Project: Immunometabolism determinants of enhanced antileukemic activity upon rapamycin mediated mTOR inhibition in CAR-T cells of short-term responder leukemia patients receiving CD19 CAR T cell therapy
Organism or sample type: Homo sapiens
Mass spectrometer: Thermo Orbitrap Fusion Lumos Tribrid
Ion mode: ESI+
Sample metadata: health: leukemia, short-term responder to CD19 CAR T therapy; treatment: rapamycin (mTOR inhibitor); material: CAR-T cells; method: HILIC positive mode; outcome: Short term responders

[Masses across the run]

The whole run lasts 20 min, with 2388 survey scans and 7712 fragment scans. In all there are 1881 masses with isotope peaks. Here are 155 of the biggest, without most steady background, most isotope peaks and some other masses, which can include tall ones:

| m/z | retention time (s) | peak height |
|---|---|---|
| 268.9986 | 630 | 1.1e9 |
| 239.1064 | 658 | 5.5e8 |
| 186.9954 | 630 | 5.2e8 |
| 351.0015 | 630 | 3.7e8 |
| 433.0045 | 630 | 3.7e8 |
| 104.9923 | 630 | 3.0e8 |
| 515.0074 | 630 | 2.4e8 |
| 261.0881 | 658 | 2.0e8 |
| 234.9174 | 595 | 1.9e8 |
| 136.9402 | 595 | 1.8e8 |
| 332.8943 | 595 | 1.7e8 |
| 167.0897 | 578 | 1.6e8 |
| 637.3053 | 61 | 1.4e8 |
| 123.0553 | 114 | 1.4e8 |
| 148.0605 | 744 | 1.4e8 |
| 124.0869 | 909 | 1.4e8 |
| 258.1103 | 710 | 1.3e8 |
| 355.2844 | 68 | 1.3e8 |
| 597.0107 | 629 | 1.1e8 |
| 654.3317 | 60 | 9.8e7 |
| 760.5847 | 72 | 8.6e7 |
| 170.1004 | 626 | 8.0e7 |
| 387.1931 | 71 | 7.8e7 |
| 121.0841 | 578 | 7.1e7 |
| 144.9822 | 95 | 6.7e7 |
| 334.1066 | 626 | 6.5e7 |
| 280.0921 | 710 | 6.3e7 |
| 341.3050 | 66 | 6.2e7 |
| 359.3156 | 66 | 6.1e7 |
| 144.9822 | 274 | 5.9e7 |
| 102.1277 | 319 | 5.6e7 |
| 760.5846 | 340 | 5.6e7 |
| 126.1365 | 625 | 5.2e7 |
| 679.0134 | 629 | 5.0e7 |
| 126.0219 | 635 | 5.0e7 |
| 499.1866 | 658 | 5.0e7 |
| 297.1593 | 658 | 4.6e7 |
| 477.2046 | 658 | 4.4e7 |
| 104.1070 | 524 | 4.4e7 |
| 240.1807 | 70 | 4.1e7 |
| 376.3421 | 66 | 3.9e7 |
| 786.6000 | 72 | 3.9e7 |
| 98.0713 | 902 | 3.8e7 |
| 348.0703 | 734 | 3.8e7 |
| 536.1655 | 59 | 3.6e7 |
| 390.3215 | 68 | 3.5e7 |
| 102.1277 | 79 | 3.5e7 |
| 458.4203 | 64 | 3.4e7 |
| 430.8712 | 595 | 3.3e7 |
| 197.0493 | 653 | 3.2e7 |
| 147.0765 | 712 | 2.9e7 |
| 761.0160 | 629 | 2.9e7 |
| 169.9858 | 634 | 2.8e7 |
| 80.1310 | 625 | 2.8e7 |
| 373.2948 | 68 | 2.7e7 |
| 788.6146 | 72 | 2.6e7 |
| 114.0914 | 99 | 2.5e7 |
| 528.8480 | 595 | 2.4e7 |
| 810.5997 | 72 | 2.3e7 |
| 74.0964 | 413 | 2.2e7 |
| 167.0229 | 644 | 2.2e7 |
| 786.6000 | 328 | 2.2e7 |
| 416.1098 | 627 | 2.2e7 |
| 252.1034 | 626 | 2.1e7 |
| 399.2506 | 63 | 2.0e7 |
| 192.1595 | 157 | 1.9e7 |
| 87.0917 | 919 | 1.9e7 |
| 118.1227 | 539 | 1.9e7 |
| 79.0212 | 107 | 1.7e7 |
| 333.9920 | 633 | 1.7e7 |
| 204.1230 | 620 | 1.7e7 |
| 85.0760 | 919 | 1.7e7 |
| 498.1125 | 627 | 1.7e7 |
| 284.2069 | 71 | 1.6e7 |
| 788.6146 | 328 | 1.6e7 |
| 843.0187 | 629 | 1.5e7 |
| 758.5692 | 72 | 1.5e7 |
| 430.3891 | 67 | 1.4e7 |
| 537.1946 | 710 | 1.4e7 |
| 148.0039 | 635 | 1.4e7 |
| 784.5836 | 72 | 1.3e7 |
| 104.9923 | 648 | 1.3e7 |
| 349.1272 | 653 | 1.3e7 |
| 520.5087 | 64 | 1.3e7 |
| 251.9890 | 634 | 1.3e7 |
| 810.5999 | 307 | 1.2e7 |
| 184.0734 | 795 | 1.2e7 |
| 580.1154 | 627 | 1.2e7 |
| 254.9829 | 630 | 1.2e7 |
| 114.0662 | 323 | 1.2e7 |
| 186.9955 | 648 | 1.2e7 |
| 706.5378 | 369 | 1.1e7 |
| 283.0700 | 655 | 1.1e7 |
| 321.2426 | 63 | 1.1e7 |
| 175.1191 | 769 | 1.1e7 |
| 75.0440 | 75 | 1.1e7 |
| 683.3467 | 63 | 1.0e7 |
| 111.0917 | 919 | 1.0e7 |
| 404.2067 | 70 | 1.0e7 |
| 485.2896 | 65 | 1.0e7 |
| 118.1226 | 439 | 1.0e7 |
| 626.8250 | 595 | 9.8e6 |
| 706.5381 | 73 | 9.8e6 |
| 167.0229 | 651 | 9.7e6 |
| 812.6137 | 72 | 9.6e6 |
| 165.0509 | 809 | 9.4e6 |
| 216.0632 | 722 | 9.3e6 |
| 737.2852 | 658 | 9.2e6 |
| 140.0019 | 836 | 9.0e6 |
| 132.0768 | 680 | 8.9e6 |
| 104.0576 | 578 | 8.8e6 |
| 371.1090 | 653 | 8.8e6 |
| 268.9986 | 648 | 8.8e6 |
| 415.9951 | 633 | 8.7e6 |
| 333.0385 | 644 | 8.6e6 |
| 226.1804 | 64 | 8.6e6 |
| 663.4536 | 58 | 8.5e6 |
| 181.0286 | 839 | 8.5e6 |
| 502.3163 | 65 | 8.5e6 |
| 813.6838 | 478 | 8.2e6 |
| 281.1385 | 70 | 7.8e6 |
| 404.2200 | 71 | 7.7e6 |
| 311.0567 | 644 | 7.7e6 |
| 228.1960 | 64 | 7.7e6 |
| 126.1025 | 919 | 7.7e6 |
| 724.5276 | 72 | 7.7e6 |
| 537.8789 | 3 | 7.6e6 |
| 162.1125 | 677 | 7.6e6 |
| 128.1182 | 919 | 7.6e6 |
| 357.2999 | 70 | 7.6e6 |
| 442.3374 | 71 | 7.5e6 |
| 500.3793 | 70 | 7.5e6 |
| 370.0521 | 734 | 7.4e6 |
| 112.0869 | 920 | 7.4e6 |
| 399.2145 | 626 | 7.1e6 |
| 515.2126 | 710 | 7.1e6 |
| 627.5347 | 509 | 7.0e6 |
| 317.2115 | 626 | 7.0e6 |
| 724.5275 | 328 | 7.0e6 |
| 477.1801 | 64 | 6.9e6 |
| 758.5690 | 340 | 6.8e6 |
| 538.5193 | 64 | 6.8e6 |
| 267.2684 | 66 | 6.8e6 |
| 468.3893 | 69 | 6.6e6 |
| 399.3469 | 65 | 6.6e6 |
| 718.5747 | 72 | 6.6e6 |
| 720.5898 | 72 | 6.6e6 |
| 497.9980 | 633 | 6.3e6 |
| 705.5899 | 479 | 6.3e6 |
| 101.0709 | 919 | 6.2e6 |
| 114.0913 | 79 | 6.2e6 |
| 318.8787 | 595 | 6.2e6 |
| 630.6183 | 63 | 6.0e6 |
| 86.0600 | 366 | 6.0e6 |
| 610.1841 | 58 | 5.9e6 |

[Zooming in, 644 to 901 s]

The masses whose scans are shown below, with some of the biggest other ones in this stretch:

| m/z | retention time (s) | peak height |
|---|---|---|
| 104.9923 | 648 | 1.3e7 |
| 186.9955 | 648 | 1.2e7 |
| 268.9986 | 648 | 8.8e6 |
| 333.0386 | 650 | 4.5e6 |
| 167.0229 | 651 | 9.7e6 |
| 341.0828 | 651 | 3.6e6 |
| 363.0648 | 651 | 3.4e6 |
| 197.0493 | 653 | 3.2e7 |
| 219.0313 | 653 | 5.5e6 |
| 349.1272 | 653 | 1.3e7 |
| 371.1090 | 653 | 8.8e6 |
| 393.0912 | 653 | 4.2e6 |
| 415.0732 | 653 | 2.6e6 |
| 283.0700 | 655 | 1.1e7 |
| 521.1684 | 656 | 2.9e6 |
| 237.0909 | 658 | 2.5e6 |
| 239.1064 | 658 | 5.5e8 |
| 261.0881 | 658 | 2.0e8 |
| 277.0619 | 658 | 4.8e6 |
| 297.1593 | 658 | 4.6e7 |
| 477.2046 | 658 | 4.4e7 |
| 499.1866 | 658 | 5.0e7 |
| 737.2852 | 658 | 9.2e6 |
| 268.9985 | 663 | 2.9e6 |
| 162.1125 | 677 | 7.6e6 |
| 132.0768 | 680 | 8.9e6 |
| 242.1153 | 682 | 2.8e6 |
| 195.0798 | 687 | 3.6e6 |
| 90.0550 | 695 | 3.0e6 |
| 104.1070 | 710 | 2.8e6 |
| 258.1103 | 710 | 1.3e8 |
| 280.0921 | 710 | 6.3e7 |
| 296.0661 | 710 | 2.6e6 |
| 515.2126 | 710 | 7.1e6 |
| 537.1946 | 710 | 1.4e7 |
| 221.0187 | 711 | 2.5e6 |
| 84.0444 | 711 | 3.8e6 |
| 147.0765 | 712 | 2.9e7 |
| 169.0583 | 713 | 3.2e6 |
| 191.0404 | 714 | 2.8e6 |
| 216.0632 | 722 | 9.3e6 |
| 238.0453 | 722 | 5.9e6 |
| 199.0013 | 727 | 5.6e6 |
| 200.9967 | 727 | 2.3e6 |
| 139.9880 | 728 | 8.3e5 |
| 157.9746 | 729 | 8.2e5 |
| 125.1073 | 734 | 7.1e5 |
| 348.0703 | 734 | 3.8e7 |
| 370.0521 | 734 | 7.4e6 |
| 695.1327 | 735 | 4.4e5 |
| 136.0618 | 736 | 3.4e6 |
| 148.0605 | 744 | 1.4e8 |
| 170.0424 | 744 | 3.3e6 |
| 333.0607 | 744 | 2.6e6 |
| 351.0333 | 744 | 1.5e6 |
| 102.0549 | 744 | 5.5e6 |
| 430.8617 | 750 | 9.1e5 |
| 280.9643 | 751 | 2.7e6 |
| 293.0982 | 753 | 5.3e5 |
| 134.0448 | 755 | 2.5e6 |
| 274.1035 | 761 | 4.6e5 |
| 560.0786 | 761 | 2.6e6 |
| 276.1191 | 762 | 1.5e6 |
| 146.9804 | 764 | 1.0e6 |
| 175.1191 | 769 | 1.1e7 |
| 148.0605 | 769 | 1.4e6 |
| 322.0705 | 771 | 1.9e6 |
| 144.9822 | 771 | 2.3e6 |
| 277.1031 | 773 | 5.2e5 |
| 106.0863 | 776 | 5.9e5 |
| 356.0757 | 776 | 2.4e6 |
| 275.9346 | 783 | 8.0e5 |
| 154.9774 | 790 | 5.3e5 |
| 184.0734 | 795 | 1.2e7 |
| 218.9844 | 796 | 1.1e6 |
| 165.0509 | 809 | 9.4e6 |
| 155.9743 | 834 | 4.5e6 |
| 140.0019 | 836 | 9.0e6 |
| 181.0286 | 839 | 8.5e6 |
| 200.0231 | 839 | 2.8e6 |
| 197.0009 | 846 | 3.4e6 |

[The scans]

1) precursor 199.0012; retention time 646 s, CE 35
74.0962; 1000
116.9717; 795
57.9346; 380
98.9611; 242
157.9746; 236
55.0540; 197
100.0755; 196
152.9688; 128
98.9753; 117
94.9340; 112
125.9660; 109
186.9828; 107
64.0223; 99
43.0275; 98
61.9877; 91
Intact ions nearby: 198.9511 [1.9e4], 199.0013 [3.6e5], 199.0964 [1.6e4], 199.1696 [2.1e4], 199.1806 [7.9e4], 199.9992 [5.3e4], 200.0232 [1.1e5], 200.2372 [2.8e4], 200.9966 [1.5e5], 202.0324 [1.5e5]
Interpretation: Probably not a sample metabolite as such: nickel adduct ion, NiC6H9N2O2+. Confidence 0.73.

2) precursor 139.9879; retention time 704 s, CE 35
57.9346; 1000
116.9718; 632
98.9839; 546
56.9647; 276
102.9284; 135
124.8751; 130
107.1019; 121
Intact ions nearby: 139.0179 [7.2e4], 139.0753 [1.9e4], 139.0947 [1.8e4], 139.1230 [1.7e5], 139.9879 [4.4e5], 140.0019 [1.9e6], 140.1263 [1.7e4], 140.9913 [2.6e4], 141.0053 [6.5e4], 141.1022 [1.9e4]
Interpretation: Likely inorganic or metal-containing ion. Confidence 0.80. The spectrum may be mixed.

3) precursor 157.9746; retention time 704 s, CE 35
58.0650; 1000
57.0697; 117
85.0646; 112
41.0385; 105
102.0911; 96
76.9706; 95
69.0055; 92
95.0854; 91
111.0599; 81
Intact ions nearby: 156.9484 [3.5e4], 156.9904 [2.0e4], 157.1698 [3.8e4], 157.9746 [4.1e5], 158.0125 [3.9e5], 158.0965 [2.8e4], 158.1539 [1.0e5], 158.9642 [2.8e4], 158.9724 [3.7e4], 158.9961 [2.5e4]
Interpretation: Unknown. The spectrum may be mixed.

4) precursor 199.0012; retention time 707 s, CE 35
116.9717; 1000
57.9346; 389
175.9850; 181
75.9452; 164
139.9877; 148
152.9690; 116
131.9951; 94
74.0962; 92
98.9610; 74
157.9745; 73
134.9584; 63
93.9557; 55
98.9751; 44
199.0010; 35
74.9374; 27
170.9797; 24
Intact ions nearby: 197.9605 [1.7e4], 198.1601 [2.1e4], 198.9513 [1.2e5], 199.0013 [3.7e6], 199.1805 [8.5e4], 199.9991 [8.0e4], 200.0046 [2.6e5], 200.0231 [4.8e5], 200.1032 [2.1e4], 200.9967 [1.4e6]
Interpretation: Likely inorganic or metal-containing ion. Confidence 0.80.

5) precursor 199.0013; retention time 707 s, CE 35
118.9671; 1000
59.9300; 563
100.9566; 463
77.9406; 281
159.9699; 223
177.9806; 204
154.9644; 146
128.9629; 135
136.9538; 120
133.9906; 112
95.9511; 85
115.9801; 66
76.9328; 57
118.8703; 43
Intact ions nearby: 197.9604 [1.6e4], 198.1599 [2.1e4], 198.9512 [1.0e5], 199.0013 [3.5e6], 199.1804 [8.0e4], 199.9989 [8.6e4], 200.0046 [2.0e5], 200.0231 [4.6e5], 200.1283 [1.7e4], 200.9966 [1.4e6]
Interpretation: Likely inorganic or metal-containing ion. Confidence 0.80.

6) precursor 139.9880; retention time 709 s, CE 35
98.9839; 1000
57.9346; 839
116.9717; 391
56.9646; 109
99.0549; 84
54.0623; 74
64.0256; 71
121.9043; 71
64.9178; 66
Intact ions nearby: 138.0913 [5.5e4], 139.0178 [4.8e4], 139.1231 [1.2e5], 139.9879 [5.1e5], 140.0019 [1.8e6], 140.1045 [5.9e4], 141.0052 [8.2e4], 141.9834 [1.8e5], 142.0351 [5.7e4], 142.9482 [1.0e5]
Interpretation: Likely inorganic or metal-containing ion. Confidence 0.80. The spectrum may be mixed.

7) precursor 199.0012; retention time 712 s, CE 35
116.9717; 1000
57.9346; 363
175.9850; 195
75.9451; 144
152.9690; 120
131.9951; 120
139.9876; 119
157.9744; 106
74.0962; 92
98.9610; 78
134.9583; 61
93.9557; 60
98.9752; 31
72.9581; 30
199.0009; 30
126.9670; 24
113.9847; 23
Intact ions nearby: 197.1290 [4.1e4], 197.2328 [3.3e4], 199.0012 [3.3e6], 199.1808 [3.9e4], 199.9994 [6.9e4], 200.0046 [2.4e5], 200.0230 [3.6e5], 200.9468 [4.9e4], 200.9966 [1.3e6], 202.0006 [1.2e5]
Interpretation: Likely inorganic or metal-containing ion. Confidence 0.80.

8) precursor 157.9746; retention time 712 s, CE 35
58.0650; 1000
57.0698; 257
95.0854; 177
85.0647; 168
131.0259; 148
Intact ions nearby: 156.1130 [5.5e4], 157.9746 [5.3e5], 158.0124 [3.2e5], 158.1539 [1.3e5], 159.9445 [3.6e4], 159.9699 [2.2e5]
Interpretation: Unknown.

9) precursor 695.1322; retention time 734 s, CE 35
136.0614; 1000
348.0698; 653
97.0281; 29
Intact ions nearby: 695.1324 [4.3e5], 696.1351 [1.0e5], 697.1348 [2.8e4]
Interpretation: The ion is C20H29N10O14P2+. Confidence 0.99.
Fragment ions: 136.0614: C5H6N5+

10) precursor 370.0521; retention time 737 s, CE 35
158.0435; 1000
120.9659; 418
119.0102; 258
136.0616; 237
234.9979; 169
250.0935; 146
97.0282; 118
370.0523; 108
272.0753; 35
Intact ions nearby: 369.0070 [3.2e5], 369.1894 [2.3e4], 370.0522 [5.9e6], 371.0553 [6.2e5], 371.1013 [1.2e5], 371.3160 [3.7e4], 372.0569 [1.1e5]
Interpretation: Neutral formula C10H14N5O7P ([M+Na]+); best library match adenosine 5'-monophosphate, SMILES Nc1ncnc2c1ncn2C1OC(COP(=O)(O)O)C(O)C1O.
Fragment ions: 370.0523: C10H14N5NaO7P+ (precursor) | 136.0616: C5H6N5+ protonated adenine | 119.0102: C5H4NaO2+ | 97.0282: C5H5O2+

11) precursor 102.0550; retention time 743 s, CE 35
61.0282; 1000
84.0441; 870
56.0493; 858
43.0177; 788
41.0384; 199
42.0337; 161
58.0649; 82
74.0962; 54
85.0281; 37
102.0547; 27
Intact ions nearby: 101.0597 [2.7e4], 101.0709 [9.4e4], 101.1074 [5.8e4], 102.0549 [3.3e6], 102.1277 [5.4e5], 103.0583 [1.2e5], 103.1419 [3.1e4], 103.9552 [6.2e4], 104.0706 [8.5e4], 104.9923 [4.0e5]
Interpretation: The ion is C4H8NO2+. May be an in-source fragment. Confidence 1.00.
Fragment ions: 102.0547: C4H8NO2+ (precursor) | 84.0441: C4H6NO+ (loss of H2O) | 61.0282: C2H5O2+ (loss of C2H3N) | 58.0649: C3H8N+ (loss of CO2) | 56.0493: C3H6N+ (loss of CH2O2) | 43.0177: C2H3O+ (loss of C2H5NO) | 42.0337: C2H4N+ (loss of C2H4O2) | 41.0384: C3H5+ (loss of CH3NO2)

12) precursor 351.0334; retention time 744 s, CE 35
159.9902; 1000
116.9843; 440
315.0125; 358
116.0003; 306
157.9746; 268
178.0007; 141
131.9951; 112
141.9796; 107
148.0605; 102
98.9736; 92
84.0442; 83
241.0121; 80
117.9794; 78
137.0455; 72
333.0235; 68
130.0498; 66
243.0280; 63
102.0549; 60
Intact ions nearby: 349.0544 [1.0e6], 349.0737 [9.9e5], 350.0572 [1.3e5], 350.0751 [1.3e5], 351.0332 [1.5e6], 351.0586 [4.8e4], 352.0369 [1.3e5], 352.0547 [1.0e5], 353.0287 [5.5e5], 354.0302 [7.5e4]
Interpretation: Ion C9H12N4O9P+; neutral C9H11N4O9P, RDBE 7; structure open.
Fragment ions: 315.0125: C9H8N4O7P+ (loss of 2 H2O) | 243.0280: C7H8N4O4P+ | 241.0121: C7H6N4O4P+ | 178.0007: C3H5N3O4P+ | 159.9902: C3H3N3O3P+ | 157.9746: C3HN3O3P+ | 148.0605: C5H10NO4+ | 137.0455: C5H5N4O+ | 130.0498: C5H8NO3+ | 102.0549: C4H8NO2+ | 84.0442: C4H6NO+

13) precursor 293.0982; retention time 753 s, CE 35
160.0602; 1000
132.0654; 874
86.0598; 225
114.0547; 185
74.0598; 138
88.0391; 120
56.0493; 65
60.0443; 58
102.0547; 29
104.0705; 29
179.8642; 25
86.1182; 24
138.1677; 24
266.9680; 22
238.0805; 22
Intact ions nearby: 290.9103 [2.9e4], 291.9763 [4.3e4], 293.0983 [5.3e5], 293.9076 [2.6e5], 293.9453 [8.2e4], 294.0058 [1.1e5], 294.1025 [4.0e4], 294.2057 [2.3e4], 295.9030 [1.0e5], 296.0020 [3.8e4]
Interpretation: C10H16N2O8, seen as [M+H]+. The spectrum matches EDTA, O=C(O)CN(CCN(CC(=O)O)CC(=O)O)CC(=O)O (MSI level 2).
Fragment ions: 160.0602: C6H10NO4+ (*CCN(CC(=O)O)CC(=O)O) | 132.0654: C5H10NO3+ | 114.0547: C5H8NO2+ | 104.0705: C4H10NO2+ | 102.0547: C4H8NO2+ | 88.0391: C3H6NO2+ | 86.0598: C4H8NO+ | 74.0598: C3H8NO+ | 60.0443: C2H6NO+ | 56.0493: C3H6N+

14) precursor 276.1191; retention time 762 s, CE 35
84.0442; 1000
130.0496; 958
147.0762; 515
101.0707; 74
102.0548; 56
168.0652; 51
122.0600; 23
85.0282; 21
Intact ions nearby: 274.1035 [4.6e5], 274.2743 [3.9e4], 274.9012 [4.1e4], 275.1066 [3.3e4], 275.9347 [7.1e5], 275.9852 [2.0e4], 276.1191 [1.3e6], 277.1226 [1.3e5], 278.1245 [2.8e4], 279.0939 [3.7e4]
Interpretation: The ion is C10H18N3O6+. Confidence 1.00.
Fragment ions: 168.0652: C8H10NO3+ | 147.0762: C5H11N2O3+ | 130.0496: C5H8NO3+ | 102.0548: C4H8NO2+ | 101.0707: C4H9N2O+ | 84.0442: C4H6NO+

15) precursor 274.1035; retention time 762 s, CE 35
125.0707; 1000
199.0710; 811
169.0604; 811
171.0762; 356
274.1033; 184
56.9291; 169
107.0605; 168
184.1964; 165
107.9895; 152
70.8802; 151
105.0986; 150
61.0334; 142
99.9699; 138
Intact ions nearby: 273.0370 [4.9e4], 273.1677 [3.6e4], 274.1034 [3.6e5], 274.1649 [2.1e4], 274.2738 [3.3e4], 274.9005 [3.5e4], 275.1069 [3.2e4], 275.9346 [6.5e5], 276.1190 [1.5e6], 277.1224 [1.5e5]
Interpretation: C10H16N3O6+; most likely C10H15N3O6 as [M+H]+. No structure assigned. Confidence 0.81. Likely class: Carboxylic acids and derivatives.
Fragment ions: 274.1033: C10H16N3O6+ (precursor) | 199.0710: C8H11N2O4+ (loss of C2H5NO2) | 171.0762: C7H11N2O3+ | 169.0604: C7H9N2O3+ | 125.0707: C6H9N2O+ | 107.0605: C6H7N2+

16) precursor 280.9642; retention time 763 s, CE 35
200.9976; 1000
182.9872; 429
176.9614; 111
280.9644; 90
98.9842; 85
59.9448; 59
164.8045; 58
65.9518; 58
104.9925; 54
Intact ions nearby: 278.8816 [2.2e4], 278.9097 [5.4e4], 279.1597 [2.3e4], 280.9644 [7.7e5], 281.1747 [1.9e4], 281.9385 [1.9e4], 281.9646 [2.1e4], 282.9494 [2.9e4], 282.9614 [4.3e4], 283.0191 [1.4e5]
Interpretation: Tentative formulas, best first: C4H11O8P2S+, score 0.39. Neutral losses: HPO3 to 200.9976, H3PO4 to 182.9872.

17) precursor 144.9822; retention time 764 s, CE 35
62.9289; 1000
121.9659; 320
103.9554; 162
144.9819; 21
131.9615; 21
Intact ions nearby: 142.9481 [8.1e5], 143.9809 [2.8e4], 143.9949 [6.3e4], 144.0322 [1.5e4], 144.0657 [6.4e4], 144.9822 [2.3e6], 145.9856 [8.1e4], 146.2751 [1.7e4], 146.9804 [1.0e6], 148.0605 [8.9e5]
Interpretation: Likely inorganic or metal-containing ion. Confidence 0.80.

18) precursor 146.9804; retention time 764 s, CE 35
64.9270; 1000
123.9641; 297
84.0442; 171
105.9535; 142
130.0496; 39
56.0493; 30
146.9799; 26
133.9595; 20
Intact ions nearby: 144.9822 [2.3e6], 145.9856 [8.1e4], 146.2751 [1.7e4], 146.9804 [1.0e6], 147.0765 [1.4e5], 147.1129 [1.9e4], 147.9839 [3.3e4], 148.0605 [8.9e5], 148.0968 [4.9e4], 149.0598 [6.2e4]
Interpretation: Likely inorganic or metal-containing ion. Confidence 0.80.

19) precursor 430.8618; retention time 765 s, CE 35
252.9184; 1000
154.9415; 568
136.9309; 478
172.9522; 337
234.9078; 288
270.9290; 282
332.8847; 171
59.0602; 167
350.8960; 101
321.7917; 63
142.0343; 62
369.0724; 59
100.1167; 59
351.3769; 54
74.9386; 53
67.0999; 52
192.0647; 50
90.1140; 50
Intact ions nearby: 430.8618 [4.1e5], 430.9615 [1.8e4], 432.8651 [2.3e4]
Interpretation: Likely inorganic or metal-containing ion. Confidence 0.80.

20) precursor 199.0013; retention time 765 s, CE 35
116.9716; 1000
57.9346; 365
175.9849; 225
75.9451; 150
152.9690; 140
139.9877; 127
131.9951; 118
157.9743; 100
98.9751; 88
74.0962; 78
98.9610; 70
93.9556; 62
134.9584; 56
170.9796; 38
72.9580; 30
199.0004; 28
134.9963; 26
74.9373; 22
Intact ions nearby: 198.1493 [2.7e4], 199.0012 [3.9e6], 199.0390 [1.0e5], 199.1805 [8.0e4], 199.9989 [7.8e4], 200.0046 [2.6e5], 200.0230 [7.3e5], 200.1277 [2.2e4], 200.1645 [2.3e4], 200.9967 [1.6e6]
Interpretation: Likely inorganic or metal-containing ion. Confidence 0.80.

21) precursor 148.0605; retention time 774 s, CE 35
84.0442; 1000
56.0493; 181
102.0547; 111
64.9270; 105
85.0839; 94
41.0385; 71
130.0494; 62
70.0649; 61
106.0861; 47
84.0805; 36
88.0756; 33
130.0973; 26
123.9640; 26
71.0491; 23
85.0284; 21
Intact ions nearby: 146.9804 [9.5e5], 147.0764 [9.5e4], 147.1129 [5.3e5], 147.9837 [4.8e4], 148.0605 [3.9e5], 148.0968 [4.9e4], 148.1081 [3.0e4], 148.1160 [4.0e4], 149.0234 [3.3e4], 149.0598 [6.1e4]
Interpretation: Formula C5H9NO4, ion [M+H]+. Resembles glutamic acid (NC(CCC(=O)O)C(=O)O) but not peak for peak; possibly an isomer.
Fragment ions: 102.0547: C4H8NO2+ (loss of CH2O2) | 85.0284: C4H5O2+ (loss of CH5NO2) | 84.0442: C4H6NO+ (loss of CH2O2 + H2O) | 56.0493: C3H6N+ (loss of C2H4O4) | 41.0385: C3H5+

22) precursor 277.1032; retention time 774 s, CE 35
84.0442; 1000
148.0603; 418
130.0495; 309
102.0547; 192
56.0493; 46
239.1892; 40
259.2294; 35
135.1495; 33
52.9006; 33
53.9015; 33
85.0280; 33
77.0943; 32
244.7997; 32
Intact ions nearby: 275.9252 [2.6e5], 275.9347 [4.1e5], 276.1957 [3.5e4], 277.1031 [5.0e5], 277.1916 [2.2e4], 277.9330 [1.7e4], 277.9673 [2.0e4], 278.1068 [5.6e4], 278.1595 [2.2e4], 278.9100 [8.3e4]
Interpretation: [M+H]+ of C10H16N2O7; a weak lead is Glu-glu, NC(CCC(=O)O)C(=O)NC(CCC(=O)O)C(=O)O or something close to it. Confidence 0.68.
Fragment ions: 148.0603: C5H10NO4+ | 130.0495: C5H8NO3+ | 102.0547: C4H8NO2+ | 84.0442: C4H6NO+ | 56.0493: C3H6N+

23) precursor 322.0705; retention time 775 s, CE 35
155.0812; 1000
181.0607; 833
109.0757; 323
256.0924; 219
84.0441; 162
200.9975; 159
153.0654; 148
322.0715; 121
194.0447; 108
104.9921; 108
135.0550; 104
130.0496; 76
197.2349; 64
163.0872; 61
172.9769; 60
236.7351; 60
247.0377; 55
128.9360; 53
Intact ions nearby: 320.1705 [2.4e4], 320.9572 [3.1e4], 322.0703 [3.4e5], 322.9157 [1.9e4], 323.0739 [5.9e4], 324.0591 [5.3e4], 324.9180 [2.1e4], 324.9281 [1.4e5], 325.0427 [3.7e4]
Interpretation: The ion is C10H16N3O7S+. Another ion of the same compound would help confirm this. Confidence 0.92.
Fragment ions: 322.0715: C10H16N3O7S+ (precursor) | 256.0924: C10H14N3O5+ (loss of H2O2S) | 247.0377: C8H11N2O5S+ (loss of C2H5NO2) | 194.0447: C9H8NO4+ | 181.0607: C8H9N2O3+ | 163.0872: C9H11N2O+ | 155.0812: C7H11N2O2+ | 153.0654: C7H9N2O2+ | 135.0550: C7H7N2O+ | 130.0496: C5H8NO3+ | 109.0757: C6H9N2+ | 84.0441: C4H6NO+

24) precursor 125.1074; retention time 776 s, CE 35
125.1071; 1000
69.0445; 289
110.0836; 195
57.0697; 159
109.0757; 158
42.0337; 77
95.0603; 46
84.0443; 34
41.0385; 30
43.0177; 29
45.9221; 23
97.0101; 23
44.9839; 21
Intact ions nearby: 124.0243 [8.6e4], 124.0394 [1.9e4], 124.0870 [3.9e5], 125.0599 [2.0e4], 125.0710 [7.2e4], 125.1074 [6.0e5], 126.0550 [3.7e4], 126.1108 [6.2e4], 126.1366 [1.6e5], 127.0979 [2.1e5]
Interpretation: The ion is C7H13N2+. Confidence 1.00.
Fragment ions: 125.1071: C7H13N2+ (precursor) | 109.0757: C6H9N2+ (loss of CH4) | 95.0603: C5H7N2+ (loss of C2H6) | 69.0445: C3H5N2+ (loss of C4H8) | 57.0697: C4H9+ (loss of C3H4N2) | 42.0337: C2H4N+ (loss of C5H9N) | 41.0385: C3H5+ (loss of C4H8N2)

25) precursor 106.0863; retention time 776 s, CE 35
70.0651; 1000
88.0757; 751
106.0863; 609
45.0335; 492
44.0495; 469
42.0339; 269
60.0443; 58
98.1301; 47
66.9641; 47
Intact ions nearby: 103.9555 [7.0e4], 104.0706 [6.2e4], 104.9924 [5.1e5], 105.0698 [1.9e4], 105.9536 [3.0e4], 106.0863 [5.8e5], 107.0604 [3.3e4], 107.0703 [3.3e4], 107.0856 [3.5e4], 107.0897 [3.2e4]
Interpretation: [M+H]+, C4H11NO2, OCCNCCO, Diethanolamine [level 2].
Fragment ions: 106.0863: C4H12NO2+ (precursor) | 88.0757: C4H10NO+ (loss of H2O) | 70.0651: C4H8N+ (loss of 2 H2O) | 45.0335: C2H5O+ (loss of C2H7NO) | 44.0495: C2H6N+ (loss of C2H6O2) | 42.0339: C2H4N+

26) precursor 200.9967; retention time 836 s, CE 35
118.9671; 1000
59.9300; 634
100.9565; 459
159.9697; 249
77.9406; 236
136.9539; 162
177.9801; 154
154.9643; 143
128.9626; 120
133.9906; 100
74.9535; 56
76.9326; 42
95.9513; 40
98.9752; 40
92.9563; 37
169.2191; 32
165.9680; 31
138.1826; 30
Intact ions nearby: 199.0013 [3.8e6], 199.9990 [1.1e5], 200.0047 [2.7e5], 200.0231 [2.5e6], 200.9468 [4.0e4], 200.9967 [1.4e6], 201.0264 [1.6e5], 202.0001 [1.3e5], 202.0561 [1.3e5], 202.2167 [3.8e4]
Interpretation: Likely inorganic or metal-containing ion. Confidence 0.80.

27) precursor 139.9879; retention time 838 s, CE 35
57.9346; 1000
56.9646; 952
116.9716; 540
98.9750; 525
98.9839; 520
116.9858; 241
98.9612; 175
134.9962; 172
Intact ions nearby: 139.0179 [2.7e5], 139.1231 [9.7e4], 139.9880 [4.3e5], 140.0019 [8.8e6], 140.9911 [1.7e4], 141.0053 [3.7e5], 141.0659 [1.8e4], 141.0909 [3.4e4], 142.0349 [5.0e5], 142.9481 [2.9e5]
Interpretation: Likely inorganic or metal-containing ion. Confidence 0.80. The spectrum may be mixed.

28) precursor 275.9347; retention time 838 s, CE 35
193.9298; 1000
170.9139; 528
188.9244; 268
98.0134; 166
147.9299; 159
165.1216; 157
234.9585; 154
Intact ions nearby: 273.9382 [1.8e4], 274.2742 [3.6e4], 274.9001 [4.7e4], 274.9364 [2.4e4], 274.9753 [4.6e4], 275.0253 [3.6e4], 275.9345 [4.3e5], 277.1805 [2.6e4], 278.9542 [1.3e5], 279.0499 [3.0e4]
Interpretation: Likely inorganic or metal-containing ion. This scan alone may not settle the call. Confidence 0.78.

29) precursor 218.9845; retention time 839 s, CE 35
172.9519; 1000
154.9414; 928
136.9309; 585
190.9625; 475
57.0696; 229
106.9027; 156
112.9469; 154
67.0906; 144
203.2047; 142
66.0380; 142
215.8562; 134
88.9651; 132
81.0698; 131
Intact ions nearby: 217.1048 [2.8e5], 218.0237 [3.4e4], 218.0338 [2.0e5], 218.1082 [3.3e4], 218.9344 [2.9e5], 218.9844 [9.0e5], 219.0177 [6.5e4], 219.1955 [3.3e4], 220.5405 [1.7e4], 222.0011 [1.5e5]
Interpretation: Likely inorganic or metal-containing ion. Confidence 0.80.

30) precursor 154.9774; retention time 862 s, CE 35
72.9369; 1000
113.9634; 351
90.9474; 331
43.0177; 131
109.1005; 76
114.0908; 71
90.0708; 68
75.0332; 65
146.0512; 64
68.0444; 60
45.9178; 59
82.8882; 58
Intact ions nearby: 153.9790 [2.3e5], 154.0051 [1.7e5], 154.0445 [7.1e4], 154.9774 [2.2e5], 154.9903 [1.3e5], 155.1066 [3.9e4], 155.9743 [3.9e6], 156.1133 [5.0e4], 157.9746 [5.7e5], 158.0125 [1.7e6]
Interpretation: Likely inorganic or metal-containing ion. Confidence 0.80.

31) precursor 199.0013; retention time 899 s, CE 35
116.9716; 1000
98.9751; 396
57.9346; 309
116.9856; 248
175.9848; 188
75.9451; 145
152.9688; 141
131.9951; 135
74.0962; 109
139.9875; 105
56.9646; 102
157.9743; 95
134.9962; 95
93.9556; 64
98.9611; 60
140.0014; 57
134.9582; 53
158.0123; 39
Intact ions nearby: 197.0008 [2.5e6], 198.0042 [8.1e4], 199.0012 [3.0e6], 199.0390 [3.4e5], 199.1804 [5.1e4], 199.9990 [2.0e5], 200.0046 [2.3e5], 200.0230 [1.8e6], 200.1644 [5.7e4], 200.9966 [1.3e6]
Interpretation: Likely inorganic or metal-containing ion. Confidence 0.80.

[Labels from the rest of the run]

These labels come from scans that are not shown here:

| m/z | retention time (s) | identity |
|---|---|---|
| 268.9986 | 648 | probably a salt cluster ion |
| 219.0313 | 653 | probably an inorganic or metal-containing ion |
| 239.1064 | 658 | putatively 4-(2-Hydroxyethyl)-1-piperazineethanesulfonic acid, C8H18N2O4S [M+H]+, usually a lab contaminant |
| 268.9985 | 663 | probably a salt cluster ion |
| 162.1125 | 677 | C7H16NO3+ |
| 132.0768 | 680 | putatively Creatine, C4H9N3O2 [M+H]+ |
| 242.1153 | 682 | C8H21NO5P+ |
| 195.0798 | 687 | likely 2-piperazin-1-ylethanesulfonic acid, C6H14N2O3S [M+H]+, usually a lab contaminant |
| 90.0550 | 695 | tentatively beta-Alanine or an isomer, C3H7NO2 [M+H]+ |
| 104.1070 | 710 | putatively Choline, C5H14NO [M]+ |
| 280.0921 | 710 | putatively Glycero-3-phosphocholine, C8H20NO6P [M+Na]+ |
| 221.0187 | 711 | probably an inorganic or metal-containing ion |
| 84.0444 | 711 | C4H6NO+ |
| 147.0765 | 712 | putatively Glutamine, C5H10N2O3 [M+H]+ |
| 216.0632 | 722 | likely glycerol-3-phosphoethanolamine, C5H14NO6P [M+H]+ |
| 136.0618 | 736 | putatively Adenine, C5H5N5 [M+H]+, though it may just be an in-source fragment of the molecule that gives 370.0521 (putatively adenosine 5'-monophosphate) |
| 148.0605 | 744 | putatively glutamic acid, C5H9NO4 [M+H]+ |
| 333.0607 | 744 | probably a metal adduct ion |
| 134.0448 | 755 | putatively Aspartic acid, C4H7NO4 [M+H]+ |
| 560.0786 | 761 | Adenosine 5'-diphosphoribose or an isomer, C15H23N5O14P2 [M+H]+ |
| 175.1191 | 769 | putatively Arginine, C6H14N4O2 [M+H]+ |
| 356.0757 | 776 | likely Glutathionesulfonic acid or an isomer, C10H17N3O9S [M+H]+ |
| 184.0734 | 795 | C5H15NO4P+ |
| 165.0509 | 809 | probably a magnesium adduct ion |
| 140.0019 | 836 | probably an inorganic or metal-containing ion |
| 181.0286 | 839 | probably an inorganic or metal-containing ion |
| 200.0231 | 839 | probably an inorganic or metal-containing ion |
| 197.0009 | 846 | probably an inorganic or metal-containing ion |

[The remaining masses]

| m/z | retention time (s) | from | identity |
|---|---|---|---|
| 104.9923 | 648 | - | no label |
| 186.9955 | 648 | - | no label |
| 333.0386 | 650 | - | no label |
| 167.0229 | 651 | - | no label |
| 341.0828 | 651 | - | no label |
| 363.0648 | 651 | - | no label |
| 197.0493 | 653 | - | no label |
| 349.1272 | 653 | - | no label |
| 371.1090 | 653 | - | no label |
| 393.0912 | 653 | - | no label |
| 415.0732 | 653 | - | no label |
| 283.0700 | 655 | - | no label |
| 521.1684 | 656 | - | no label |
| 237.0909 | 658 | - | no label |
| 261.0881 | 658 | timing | probably [M+Na]+ of the molecule that gives 239.1064 (C8H18N2O4S), usually a lab contaminant |
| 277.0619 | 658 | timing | probably [M+K]+ of the molecule that gives 239.1064 (C8H18N2O4S), usually a lab contaminant |
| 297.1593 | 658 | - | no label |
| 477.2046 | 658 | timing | probably [2M+H]+ of the molecule that gives 239.1064 (C8H18N2O4S), usually a lab contaminant |
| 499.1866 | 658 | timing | probably [2M+Na]+ of the molecule that gives 239.1064 (C8H18N2O4S), usually a lab contaminant |
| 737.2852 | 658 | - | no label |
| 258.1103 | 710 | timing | probably [M+H]+ of the molecule that gives 280.0921 (putatively Glycero-3-phosphocholine) |
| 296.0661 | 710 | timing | probably [M+K]+ of the molecule that gives 280.0921 (putatively Glycero-3-phosphocholine) |
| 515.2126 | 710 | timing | probably [2M+H]+ of the molecule that gives 280.0921 (putatively Glycero-3-phosphocholine) |
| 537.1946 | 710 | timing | probably [2M+Na]+ of the molecule that gives 280.0921 (putatively Glycero-3-phosphocholine) |
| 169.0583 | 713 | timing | probably [M+Na]+ of the molecule that gives 147.0765 (putatively Glutamine) |
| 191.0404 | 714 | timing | probably [M+2Na-H]+ of the molecule that gives 147.0765 (putatively Glutamine) |
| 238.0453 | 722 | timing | probably [M+Na]+ of the molecule that gives 216.0632 (likely glycerol-3-phosphoethanolamine) |
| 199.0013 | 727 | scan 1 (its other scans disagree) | probably a nickel adduct ion |
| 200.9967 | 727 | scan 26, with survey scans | probably an isotope peak of 199.0013 |
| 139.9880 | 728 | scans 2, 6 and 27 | probably an inorganic or metal-containing ion |
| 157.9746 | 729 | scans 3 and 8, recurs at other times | no label (perhaps background, or a peak's tail) |
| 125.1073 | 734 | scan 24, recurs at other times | C7H13N2+ (perhaps background, or a peak's tail) |
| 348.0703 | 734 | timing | probably [M+H]+ of the molecule that gives 370.0521 (putatively adenosine 5'-monophosphate) |
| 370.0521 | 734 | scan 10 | putatively adenosine 5'-monophosphate, C10H14N5O7P [M+Na]+ |
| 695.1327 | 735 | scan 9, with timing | probably [2M+H]+ of the molecule that gives 370.0521 (putatively adenosine 5'-monophosphate) |
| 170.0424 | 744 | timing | probably [M+Na]+ of the molecule that gives 148.0605 (putatively glutamic acid) |
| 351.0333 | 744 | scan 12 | C9H12N4O9P+ |
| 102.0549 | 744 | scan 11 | C4H8NO2+ |
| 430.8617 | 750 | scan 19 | probably an inorganic or metal-containing ion |
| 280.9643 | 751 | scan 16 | no label |
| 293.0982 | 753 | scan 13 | putatively EDTA, C10H16N2O8 [M+H]+, usually a lab contaminant |
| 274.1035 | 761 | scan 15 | probably C10H15N3O6 [M+H]+ |
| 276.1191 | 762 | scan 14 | C10H18N3O6+ |
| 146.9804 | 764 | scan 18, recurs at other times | probably an inorganic or metal-containing ion (perhaps background, or a peak's tail) |
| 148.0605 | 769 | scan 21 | tentatively glutamic acid or an isomer, C5H9NO4 [M+H]+ |
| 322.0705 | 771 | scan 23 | probably C10H16N3O7S+ |
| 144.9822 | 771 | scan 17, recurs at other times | probably an inorganic or metal-containing ion (perhaps background, or a peak's tail) |
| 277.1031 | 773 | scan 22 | tentatively Glu-glu or an isomer, C10H16N2O7 [M+H]+ |
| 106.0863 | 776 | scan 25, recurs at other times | putatively Diethanolamine, C4H11NO2 [M+H]+, usually a lab contaminant (perhaps background, or a peak's tail) |
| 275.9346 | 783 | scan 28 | probably an inorganic or metal-containing ion |
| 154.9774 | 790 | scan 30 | probably an inorganic or metal-containing ion |
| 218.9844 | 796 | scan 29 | probably an inorganic or metal-containing ion |
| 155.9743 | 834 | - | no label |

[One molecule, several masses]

- At 658 s, 5 masses probably come from one molecule, putatively 4-(2-Hydroxyethyl)-1-piperazineethanesulfonic acid (C8H18N2O4S), usually a lab contaminant: 239.1064 [M+H]+, 261.0881 [M+Na]+, 277.0619 [M+K]+, 477.2046 [2M+H]+ and 499.1866 [2M+Na]+.
- At 710 s, 5 masses probably come from one molecule, putatively Glycero-3-phosphocholine (C8H20NO6P): 280.0921 [M+Na]+, 258.1103 [M+H]+, 296.0661 [M+K]+, 515.2126 [2M+H]+ and 537.1946 [2M+Na]+.
- At 712 s, 3 masses probably come from one molecule, putatively Glutamine (C5H10N2O3): 147.0765 [M+H]+, 169.0583 [M+Na]+ and 191.0404 [M+2Na-H]+.
- At 722 s, 2 masses probably come from one molecule, likely glycerol-3-phosphoethanolamine (C5H14NO6P): 216.0632 [M+H]+ and 238.0453 [M+Na]+.
- At 734 s, 3 masses probably come from one molecule, putatively adenosine 5'-monophosphate (C10H14N5O7P): 370.0521 [M+Na]+, 348.0703 [M+H]+ and 695.1327 [2M+H]+.
- At 744 s, 2 masses probably come from one molecule, putatively glutamic acid (C5H9NO4): 148.0605 [M+H]+ and 170.0424 [M+Na]+.